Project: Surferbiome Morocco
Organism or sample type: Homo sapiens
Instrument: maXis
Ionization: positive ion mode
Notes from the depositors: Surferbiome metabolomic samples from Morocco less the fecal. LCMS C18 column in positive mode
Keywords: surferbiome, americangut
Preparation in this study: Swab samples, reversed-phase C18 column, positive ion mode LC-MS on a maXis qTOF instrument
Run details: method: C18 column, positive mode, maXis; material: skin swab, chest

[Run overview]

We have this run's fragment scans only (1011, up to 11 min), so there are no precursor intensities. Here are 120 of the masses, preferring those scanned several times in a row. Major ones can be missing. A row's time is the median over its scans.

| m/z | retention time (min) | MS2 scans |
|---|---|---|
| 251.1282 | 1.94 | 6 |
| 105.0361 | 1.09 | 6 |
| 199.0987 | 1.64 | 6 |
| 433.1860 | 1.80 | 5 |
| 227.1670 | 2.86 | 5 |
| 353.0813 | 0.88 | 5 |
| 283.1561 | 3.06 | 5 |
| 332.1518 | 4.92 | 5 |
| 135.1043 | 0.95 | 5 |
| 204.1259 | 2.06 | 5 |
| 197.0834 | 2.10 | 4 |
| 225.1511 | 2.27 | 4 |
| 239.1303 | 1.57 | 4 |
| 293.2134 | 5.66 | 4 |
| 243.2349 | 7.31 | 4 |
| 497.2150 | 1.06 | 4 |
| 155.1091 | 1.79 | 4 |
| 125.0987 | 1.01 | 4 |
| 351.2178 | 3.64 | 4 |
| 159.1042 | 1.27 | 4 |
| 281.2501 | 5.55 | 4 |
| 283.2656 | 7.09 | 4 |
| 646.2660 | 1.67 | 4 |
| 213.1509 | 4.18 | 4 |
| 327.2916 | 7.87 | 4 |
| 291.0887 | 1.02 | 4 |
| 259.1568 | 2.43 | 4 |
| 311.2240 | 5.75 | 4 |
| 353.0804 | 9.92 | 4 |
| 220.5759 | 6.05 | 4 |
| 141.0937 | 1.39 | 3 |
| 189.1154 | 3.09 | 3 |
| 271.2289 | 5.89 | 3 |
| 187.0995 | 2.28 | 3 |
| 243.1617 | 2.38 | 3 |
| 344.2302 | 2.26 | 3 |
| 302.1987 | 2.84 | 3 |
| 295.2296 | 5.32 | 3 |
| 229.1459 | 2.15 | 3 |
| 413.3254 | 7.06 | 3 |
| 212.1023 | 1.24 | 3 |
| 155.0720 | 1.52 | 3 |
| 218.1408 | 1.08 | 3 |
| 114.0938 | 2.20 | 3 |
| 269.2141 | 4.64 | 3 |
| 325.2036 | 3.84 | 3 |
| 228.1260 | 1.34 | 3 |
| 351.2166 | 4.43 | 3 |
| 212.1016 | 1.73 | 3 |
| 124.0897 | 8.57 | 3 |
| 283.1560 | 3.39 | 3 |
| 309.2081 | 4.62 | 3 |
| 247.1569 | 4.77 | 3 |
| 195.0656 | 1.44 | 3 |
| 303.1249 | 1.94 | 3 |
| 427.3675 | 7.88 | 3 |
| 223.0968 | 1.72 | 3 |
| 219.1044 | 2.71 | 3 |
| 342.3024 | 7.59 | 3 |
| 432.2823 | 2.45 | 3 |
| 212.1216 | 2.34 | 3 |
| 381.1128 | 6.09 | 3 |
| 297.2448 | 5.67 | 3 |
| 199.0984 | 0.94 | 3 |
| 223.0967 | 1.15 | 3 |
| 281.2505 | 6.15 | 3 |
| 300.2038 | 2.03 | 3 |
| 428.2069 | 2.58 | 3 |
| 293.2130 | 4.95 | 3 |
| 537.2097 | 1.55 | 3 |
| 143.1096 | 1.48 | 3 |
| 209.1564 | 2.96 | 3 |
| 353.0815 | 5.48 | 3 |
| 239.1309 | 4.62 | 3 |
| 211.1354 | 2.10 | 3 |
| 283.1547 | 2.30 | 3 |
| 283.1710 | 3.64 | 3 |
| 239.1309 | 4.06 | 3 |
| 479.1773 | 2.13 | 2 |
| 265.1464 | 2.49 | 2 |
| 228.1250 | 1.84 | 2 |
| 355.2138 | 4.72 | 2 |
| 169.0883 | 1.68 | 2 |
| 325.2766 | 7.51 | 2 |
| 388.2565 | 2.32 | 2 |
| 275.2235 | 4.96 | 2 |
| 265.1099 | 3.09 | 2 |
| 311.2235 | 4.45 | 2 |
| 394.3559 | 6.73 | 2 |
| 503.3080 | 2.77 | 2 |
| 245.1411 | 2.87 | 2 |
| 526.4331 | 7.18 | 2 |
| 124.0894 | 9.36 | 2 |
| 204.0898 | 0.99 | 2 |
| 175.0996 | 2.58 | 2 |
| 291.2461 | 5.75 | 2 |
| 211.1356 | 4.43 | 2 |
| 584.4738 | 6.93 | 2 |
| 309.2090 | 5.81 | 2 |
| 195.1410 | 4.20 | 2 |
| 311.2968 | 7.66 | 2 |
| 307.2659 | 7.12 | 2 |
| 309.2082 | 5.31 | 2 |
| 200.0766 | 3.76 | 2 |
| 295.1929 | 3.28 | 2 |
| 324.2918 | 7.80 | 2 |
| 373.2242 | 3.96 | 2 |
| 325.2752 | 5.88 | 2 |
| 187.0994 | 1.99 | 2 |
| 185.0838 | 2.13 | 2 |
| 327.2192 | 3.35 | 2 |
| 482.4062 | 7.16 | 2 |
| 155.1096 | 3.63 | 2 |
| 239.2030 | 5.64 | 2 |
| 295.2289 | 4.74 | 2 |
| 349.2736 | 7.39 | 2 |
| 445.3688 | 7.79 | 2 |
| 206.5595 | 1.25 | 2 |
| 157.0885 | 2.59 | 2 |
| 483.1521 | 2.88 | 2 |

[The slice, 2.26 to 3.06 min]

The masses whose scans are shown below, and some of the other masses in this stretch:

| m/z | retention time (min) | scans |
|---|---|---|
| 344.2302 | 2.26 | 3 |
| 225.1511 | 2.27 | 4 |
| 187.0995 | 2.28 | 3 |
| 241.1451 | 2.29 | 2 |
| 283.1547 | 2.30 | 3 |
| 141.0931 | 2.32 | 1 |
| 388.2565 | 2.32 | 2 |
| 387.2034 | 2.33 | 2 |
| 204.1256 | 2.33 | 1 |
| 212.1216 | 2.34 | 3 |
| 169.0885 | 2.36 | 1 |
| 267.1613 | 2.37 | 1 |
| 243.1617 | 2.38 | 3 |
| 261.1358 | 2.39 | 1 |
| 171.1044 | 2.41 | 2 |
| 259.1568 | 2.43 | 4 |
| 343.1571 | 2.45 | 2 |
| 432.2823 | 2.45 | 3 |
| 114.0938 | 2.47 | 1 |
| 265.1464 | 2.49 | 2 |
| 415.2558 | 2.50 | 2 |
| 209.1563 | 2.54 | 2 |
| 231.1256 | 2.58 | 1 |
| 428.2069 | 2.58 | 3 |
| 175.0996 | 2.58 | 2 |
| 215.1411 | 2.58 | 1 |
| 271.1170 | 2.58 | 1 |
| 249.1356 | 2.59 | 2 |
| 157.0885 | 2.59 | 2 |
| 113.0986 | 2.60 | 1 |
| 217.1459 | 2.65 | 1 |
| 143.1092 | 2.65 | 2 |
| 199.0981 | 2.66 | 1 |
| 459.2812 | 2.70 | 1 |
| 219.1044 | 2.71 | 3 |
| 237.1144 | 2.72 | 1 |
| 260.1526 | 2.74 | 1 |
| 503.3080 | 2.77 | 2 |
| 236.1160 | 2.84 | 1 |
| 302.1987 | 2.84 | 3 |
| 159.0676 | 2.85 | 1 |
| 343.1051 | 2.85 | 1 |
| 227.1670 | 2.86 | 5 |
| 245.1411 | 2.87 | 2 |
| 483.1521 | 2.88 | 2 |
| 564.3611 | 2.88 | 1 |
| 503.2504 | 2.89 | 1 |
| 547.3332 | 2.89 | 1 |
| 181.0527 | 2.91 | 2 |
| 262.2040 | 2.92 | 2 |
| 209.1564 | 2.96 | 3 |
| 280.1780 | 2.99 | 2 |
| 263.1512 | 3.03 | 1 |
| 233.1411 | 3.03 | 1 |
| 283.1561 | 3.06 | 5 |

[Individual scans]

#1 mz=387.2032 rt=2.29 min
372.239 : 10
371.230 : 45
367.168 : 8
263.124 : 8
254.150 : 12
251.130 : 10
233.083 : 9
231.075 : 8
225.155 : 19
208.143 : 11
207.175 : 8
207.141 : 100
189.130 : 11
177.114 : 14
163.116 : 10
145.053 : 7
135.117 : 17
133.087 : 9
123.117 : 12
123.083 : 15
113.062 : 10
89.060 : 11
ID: Best ion formula, uncertain: C19H31O8+.
Peak formulas, by exact mass:
- m/z 251.130 C14H19O4+
- m/z 207.175 C14H23O+
- m/z 207.141 C13H19O2+
- m/z 189.130 C13H17O+
- m/z 177.114 C8H17O4+
- m/z 135.117 C10H15+
- m/z 133.087 C6H13O3+
- m/z 123.117 C9H15+
- m/z 113.062 C6H9O2+
- m/z 89.060 C4H9O2+

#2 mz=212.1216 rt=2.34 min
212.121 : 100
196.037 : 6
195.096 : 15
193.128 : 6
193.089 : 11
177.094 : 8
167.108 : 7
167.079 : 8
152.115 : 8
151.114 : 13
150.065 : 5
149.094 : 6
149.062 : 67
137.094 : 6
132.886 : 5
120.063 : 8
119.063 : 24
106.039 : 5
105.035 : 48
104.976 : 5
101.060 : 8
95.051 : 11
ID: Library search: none. No formula scored well. Mass differences fit NH3 to 195.096.

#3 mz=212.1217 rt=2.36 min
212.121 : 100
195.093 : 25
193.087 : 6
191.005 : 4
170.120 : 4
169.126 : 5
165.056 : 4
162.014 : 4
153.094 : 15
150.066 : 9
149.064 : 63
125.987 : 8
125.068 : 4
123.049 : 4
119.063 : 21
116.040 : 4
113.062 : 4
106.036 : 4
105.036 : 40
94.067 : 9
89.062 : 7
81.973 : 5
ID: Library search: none. No formula scored well. Low-mass fragments fit 94.067 C6H8N+.

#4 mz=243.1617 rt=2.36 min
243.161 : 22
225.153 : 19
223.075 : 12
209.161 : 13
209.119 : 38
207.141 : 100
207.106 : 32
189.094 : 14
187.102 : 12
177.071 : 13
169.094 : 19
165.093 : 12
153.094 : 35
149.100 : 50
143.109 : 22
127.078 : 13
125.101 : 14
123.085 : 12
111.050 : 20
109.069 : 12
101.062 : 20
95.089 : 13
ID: The ion is C13H23O4+. This scan alone may not settle the call. Some main peaks are unassigned, so the spectrum may be mixed.

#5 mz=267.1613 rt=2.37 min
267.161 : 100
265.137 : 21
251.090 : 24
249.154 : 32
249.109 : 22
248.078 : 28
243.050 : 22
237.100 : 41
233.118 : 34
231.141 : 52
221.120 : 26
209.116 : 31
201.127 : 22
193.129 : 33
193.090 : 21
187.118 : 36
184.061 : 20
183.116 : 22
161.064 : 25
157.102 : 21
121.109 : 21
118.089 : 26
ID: The ion is C15H23O4+.

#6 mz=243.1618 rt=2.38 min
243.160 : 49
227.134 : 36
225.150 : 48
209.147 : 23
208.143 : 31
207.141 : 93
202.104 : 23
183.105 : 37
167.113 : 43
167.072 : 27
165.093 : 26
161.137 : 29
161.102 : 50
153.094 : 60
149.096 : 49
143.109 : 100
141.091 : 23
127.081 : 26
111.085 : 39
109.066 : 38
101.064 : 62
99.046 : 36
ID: The ion is C13H23O4+. This scan alone may not settle the call.

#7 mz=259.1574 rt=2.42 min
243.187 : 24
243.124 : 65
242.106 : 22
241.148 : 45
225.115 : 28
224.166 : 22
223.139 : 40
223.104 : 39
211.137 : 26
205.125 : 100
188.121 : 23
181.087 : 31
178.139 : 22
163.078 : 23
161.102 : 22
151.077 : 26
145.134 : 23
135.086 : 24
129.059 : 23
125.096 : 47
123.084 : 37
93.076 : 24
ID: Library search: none. Ranked ion formulas (unconfirmed): C13H23O5+, score 0.59. The first would be C13H22O5 as [M+H]+. Under C13H23O5+: fragments: 243.124 C12H19O5+, 241.148 C13H21O4+, 225.115 C12H17O4+, 211.137 C12H19O3+, 205.125 C13H17O2+, 181.087 C10H13O3+, 163.078 C10H11O2+, 125.096 C8H13O+. Mass differences fit H2O to 241.148, 3 H2O to 205.125.

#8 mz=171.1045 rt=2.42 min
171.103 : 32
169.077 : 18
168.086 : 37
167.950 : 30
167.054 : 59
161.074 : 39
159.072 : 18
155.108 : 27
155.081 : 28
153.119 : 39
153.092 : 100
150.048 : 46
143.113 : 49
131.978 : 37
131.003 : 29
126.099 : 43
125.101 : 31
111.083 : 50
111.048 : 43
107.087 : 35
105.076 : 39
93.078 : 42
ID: The ion is C9H15O3+. This scan alone may not settle the call. Some main peaks are unassigned, so the spectrum may be mixed.

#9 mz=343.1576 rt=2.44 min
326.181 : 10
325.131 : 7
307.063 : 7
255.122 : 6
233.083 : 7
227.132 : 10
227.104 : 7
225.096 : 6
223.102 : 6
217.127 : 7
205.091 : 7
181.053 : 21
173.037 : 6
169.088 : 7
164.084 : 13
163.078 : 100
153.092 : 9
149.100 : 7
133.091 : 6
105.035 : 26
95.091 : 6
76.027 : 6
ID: Likely Di(propylene glycol) dibenzoate, CC(COCC(C)OC(=O)c1ccccc1)OC(=O)c1ccccc1 or a close isomer (C20H22O5, [M+H]+).
Peak formulas, by exact mass:
- m/z 233.083 C13H13O4+
- m/z 169.088 C9H13O3+
- m/z 163.078 C10H11O2+
- m/z 153.092 C9H13O2+
- m/z 105.035 C7H5O+
Ranked candidates for C20H22O5 [M+H]+:
- Di(propylene glycol) dibenzoate, CC(COCC(C)OC(=O)c1ccccc1)OC(=O)c1ccccc1 0.43
- 3-(3-benzoyloxypropoxy)propyl benzoate, O=C(OCCCOCCCOC(=O)c1ccccc1)c1ccccc1 0.06
- 2-(2-benzoyloxypropoxy)propyl benzoate, CC(COC(=O)c1ccccc1)OCC(C)OC(=O)c1ccccc1 0.05
- other 0.46

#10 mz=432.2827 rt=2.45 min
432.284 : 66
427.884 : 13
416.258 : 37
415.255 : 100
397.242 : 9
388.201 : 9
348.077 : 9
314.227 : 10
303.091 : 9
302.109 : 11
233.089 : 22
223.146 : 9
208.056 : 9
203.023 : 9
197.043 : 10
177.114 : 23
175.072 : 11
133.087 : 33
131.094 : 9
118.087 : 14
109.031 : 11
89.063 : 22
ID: Likely Nonaethylene glycol, OCCOCCOCCOCCOCCOCCOCCOCCOCCO (C18H38O10, [M+NH4]+). Likely class: Organooxygen compounds. This scan alone may not settle the call.
Peak formulas, by exact mass:
- m/z 432.284 C18H42NO10+ precursor
- m/z 415.255 C18H39O10+ (NH3 lost)
- m/z 177.114 C8H17O4+ from *CCOCCOCCOCCO
- m/z 133.087 C6H13O3+ from *CCOCCOCCO
Ranked candidates for C18H38O10 [M+NH4]+:
- Nonaethylene glycol, OCCOCCOCCOCCOCCOCCOCCOCCOCCO 0.79
- other 0.21

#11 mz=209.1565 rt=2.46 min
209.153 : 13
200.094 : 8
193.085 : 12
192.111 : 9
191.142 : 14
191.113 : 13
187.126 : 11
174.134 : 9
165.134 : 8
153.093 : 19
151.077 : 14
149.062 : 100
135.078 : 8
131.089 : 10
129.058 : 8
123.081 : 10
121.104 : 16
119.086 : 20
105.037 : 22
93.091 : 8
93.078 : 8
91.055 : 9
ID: Best ion formula, uncertain: C13H21O2+. This scan alone may not settle the call. Some main peaks are unassigned, so the spectrum may be mixed.

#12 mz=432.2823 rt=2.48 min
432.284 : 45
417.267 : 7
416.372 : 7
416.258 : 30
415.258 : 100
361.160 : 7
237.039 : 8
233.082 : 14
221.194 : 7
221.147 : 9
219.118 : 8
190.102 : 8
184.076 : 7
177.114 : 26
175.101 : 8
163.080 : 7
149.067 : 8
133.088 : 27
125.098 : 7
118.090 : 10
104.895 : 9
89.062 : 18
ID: Likely Nonaethylene glycol, OCCOCCOCCOCCOCCOCCOCCOCCOCCO (C18H38O10, [M+NH4]+). Likely class: Organooxygen compounds. This scan alone may not settle the call.
Peak formulas, by exact mass:
- m/z 432.284 C18H42NO10+ precursor
- m/z 415.258 C18H39O10+ (NH3 lost)
- m/z 221.194 C15H25O+
- m/z 219.118 C17H15+
- m/z 184.076 C12H10NO+
- m/z 177.114 C8H17O4+ from *CCOCCOCCOCCO
- m/z 133.088 C6H13O3+ from *CCOCCOCCO
- m/z 125.098 C8H13O+
Ranked candidates for C18H38O10 [M+NH4]+:
- Nonaethylene glycol, OCCOCCOCCOCCOCCOCCOCCOCCOCCO 0.76
- other 0.24

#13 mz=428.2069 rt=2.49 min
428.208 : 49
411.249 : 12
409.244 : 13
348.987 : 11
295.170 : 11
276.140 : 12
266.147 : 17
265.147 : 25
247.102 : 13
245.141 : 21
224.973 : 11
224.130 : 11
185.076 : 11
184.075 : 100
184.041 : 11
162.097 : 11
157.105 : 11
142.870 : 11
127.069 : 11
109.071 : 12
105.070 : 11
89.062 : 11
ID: Tentatively the lipid LPC 9:1;O2 (C17H34NO9P, [M+H]+). This scan alone may not settle the call.
Peak formulas, by exact mass:
- m/z 428.208 C17H35NO9P+ precursor
- m/z 295.170 C13H28O5P+
- m/z 276.140 C12H23NO4P+
- m/z 265.147 C15H21O4+
- m/z 245.141 C12H21O5+
- m/z 224.130 C12H18NO3+
- m/z 184.075 C5H15NO4P+
- m/z 184.041 C11H6NO2+
- m/z 105.070 C8H9+
- m/z 89.062 C4H9O2+

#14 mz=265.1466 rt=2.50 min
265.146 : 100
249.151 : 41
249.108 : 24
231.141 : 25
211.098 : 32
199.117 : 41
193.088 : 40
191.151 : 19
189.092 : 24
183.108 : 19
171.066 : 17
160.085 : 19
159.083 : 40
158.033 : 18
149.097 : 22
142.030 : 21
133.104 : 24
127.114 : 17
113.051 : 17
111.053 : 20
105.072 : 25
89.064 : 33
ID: Best ion formula, uncertain: C15H21O4+.

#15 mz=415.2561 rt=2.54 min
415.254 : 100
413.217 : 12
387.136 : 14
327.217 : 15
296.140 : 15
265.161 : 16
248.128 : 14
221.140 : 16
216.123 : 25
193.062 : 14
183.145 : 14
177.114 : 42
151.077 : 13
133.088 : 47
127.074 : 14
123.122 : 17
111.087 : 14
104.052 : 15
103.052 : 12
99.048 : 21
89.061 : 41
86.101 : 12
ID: Elutes with scan 10, and the two masses fit one molecule, C18H38O10, as [M+NH4]+ there and [M+H]+ here. That would make the ion C18H39O10+.

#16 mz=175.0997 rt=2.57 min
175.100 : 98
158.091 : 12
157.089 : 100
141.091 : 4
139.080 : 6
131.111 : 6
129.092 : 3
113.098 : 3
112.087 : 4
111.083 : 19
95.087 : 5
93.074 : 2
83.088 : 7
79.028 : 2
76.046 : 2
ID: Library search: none. No formula scored well. Mass differences fit H2O to 157.089, CH2O2 + H2O to 111.083. Low-mass fragments fit 83.088 C6H11+.

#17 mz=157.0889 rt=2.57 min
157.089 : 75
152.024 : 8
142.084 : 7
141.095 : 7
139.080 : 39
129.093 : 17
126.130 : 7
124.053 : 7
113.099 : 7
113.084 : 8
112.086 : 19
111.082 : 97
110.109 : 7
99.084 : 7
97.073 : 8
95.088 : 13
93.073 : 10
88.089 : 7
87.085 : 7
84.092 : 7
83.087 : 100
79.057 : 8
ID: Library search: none. No formula scored well. Mass differences fit CH2O2 to 111.082, CH2O2 + H2O to 93.073, C2H2O3 to 83.087. Low-mass fragments fit 95.088 C7H11+, 83.087 C6H11+, 79.057 C6H7+.

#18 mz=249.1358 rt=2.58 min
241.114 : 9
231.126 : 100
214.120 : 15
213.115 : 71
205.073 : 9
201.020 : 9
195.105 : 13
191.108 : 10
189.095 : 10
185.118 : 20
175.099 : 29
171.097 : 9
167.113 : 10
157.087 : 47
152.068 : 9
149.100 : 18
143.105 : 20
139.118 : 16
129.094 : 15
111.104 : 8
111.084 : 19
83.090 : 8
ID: Tentatively the lipid MG 8:1;O2 (C11H20O6, [M+H]+).
Peak formulas, by exact mass:
- m/z 231.126 C11H19O5+ (H2O lost)
- m/z 213.115 C11H17O4+ (2 H2O lost)
- m/z 205.073 C8H13O6+ (C3H8 lost)
- m/z 195.105 C11H15O3+ (3 H2O lost)
- m/z 185.118 C10H17O3+ (CH2O2 + H2O lost)
- m/z 175.099 C8H15O4+ (C3H6O2 lost)
- m/z 157.087 C8H13O3+ (C3H8O3 lost)
- m/z 129.094 C7H13O2+

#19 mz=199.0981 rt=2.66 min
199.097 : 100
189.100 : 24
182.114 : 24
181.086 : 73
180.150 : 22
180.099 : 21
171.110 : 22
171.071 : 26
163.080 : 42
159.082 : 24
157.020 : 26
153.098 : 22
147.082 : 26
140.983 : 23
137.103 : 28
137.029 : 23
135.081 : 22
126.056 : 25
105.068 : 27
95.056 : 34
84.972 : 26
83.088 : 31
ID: Best ion formula, uncertain: C10H15O4+. Some main peaks are unassigned, so the spectrum may be mixed.

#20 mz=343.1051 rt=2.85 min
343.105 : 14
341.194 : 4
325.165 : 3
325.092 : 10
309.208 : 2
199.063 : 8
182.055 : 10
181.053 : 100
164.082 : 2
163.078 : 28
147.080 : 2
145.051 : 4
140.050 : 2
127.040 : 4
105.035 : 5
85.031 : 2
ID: The ion is C15H19O9+.
Peak formulas, by exact mass:
- m/z 343.105 C15H19O9+ precursor
- m/z 325.092 C15H17O8+ (H2O lost)
- m/z 199.063 C9H11O5+
- m/z 181.053 C9H9O4+
- m/z 163.078 C10H11O2+
- m/z 145.051 C6H9O4+
- m/z 105.035 C7H5O+

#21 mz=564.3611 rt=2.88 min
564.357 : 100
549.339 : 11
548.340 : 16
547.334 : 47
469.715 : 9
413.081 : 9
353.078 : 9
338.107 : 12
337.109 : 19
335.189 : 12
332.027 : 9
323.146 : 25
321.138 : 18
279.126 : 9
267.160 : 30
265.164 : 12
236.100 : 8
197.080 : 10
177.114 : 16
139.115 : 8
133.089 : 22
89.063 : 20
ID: The ion is C24H54NO13+. This scan alone may not settle the call.

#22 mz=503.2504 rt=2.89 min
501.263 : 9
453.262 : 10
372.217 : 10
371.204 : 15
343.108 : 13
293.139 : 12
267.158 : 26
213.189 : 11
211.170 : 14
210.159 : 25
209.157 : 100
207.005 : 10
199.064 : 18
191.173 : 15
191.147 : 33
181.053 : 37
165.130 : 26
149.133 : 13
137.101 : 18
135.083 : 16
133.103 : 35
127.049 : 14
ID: Likely formula C24H38O11 ([M+H]+, ion C24H39O11+).
Peak formulas, by exact mass:
- m/z 343.108 C15H19O9+
- m/z 293.139 C16H21O5+
- m/z 213.189 C13H25O2+
- m/z 211.170 C13H23O2+
- m/z 209.157 C13H21O2+
- m/z 199.064 C9H11O5+
- m/z 191.147 C13H19O+
- m/z 165.130 C11H17O+
- m/z 149.133 C11H17+
- m/z 135.083 C9H11O+
- m/z 133.103 C10H13+

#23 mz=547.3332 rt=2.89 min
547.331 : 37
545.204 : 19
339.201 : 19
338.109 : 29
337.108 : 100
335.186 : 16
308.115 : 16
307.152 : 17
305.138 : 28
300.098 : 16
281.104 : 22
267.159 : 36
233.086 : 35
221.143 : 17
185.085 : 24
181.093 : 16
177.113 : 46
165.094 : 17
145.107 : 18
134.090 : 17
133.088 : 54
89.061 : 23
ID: The ion is C24H51O13+. This scan alone may not settle the call. Some main peaks are unassigned, so the spectrum may be mixed.

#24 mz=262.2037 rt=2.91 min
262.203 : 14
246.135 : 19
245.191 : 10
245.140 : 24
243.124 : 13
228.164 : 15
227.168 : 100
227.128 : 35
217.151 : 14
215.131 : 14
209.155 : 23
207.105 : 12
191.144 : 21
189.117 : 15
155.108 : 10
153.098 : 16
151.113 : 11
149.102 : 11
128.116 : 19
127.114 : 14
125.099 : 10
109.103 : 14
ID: Best ion formula, uncertain: C13H28NO4+. Some main peaks are unassigned, so the spectrum may be mixed.

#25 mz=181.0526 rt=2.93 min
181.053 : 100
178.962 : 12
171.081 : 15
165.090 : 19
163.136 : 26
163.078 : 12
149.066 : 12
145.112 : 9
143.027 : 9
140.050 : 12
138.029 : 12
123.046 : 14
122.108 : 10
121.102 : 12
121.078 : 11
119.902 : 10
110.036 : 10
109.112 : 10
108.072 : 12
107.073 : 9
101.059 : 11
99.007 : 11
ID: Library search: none. No formula scored well.

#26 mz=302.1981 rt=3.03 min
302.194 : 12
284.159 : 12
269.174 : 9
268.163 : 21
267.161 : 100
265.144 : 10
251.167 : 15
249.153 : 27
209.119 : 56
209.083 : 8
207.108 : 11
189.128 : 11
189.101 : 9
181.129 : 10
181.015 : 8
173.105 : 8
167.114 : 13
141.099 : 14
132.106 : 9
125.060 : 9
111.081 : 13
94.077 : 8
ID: Best ion formula, uncertain: C15H28NO5+.
Peak formulas, by exact mass:
- m/z 267.161 C15H23O4+ (H2O + NH3 lost)
- m/z 249.153 C15H21O3+ (2 H2O + NH3 lost)
- m/z 209.119 C12H17O3+
- m/z 189.128 C13H17O+
- m/z 125.060 C7H9O2+
- m/z 111.081 C7H11O+

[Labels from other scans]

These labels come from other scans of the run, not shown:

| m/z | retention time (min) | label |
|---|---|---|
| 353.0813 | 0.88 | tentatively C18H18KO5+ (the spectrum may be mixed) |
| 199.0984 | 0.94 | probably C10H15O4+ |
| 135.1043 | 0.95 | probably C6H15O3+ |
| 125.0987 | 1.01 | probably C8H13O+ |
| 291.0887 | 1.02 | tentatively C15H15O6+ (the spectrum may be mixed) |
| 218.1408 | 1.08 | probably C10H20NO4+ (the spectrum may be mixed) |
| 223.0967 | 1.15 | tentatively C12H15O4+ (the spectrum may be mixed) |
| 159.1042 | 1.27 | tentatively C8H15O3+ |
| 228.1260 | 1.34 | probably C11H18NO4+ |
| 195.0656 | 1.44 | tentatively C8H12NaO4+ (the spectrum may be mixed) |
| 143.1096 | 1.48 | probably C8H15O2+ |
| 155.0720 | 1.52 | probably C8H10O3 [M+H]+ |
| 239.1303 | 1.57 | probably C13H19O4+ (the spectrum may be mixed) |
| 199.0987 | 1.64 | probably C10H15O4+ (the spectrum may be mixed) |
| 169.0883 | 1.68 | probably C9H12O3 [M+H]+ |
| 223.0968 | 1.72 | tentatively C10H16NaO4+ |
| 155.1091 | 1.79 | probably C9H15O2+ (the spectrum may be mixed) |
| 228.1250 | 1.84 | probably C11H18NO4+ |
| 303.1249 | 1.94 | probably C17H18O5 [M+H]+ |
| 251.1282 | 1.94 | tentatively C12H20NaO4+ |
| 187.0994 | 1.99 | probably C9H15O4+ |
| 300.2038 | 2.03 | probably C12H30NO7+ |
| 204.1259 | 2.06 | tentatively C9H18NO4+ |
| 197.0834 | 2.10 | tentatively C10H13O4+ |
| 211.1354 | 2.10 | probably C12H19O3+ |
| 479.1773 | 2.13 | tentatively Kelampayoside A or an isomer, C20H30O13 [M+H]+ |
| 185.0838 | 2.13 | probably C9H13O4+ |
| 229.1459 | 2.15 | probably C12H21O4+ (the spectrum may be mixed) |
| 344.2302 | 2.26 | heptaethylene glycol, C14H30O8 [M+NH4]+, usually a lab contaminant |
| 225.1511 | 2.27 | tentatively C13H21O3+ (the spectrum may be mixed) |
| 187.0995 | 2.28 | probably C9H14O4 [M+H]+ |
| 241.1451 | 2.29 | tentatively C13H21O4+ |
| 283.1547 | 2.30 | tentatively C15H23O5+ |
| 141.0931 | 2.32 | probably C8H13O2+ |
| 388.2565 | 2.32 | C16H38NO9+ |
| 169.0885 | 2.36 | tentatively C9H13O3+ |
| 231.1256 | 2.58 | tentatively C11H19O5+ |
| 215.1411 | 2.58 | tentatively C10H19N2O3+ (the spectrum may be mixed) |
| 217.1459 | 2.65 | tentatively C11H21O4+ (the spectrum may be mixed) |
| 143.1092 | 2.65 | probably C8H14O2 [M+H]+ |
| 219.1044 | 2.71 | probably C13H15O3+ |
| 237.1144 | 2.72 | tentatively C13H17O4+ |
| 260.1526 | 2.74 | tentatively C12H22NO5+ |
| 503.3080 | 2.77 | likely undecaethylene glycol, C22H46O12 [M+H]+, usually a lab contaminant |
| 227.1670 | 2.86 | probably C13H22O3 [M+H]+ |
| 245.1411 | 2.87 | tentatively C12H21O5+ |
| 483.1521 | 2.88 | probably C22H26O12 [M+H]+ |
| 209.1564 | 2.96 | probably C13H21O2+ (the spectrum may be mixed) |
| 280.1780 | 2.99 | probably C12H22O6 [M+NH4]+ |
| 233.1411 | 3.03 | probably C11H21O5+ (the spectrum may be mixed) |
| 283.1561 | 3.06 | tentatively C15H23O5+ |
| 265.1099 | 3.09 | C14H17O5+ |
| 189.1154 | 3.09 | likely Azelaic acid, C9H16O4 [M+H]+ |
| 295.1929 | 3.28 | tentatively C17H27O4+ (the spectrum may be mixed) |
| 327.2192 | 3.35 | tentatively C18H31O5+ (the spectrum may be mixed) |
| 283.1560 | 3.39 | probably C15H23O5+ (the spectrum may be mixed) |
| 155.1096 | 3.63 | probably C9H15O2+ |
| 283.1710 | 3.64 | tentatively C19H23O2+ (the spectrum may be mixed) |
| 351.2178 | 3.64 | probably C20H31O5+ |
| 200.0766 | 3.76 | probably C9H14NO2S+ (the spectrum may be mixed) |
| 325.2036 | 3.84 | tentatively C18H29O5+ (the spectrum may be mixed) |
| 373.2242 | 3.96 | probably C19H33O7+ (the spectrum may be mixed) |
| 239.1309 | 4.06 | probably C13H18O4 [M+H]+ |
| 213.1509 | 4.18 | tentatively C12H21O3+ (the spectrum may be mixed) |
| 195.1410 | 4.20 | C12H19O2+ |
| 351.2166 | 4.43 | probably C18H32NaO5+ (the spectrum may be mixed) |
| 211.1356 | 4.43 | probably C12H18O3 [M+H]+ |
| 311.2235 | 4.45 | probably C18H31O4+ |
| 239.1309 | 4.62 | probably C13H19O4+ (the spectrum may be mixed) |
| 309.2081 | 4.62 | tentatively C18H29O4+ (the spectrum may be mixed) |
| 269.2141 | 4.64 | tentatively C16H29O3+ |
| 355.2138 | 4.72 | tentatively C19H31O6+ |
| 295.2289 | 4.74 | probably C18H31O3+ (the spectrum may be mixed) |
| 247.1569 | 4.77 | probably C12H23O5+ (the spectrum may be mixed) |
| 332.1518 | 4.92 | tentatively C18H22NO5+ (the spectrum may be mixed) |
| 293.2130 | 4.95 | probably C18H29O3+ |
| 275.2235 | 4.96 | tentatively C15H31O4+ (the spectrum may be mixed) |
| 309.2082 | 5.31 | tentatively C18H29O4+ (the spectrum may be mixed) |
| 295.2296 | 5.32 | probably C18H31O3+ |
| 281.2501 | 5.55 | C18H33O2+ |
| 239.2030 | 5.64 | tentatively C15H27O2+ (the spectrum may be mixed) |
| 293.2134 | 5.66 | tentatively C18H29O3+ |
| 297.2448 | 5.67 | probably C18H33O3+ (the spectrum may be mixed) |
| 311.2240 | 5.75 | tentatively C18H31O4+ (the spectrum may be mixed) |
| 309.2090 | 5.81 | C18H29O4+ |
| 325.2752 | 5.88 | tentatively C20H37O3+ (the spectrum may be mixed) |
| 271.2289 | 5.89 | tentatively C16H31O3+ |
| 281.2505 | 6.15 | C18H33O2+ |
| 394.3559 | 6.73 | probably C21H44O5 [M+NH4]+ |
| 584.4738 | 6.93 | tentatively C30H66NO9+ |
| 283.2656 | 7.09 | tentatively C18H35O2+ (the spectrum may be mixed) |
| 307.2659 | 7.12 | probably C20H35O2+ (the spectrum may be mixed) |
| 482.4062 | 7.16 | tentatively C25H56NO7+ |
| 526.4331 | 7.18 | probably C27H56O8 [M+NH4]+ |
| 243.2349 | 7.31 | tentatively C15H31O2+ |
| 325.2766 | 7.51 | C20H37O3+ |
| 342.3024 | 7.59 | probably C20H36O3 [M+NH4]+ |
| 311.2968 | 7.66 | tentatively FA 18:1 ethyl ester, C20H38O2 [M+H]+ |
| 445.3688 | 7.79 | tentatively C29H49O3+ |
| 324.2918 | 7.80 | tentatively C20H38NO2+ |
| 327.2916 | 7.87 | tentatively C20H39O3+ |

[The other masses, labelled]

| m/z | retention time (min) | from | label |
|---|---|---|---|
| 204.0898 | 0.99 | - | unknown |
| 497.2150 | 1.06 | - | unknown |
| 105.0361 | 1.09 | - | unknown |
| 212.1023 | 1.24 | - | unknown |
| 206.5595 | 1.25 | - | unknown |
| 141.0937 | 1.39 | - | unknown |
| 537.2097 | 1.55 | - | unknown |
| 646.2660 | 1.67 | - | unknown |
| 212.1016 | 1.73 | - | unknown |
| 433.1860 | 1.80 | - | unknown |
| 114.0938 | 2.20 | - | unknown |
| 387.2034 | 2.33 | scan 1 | tentatively C19H31O8+ |
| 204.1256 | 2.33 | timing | probably [M+NH4]+ of the molecule that gives 187.0995 (C9H14O4) |
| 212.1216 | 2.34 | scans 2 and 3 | unknown |
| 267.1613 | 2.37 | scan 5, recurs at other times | probably C15H23O4+ (perhaps background, or a peak's tail) |
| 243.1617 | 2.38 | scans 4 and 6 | probably C13H23O4+ (the spectrum may be mixed) |
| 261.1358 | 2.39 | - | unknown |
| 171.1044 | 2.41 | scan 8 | probably C9H15O3+ (the spectrum may be mixed) |
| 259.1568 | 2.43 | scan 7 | unknown |
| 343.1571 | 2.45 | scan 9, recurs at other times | likely Di(propylene glycol) dibenzoate or an isomer, C20H22O5 [M+H]+, usually a lab contaminant (perhaps background, or a peak's tail) |
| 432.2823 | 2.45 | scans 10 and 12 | likely Nonaethylene glycol, C18H38O10 [M+NH4]+, usually a lab contaminant |
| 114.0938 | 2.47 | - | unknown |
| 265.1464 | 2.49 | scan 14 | tentatively C15H21O4+ |
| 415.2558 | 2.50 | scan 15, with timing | probably [M+H]+ of the molecule that gives 432.2823 (likely Nonaethylene glycol), usually a lab contaminant |
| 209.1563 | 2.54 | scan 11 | tentatively C13H21O2+ (the spectrum may be mixed) |
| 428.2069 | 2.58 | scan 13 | tentatively LPC 9:1;O2, C17H34NO9P [M+H]+ |
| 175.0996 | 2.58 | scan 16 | unknown |
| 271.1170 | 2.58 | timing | probably [M+Na]+ of the molecule that gives 249.1356 (tentatively MG 8:1;O2) |
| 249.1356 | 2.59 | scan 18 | tentatively MG 8:1;O2, C11H20O6 [M+H]+ |
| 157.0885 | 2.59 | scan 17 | unknown |
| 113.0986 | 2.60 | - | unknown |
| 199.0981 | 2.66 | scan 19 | tentatively C10H15O4+ (the spectrum may be mixed) |
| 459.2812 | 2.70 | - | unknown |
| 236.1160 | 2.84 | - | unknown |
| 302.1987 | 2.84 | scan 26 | tentatively C15H28NO5+ |
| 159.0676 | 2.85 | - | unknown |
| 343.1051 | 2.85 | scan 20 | C15H19O9+ |
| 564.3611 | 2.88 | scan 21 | probably C24H54NO13+ |
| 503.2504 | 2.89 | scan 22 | probably C24H38O11 [M+H]+ |
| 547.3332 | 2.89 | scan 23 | probably C24H51O13+ (the spectrum may be mixed) |
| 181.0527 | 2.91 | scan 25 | unknown |
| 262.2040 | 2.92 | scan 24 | tentatively C13H28NO4+ (the spectrum may be mixed) |
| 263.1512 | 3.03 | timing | probably [M+H]+ of the molecule that gives 280.1780 (C12H22O6) |
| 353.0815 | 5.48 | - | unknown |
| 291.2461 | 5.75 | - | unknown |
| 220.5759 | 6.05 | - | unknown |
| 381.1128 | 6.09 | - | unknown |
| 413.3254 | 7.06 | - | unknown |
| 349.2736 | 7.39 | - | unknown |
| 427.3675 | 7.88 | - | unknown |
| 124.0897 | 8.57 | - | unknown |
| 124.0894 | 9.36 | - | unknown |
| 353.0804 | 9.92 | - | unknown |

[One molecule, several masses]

- At 2.28 min, 2 masses probably come from one molecule, C9H14O4: 187.0995 [M+H]+ and 204.1256 [M+NH4]+.
- At 2.45 min, 2 masses probably come from one molecule, likely Nonaethylene glycol (C18H38O10), usually a lab contaminant: 432.2823 [M+NH4]+ and 415.2558 [M+H]+.
- At 2.59 min, 2 masses probably come from one molecule, tentatively MG 8:1;O2 (C11H20O6): 249.1356 [M+H]+ and 271.1170 [M+Na]+.
- At 2.99 min, 2 masses probably come from one molecule, C12H22O6: 280.1780 [M+NH4]+ and 263.1512 [M+H]+.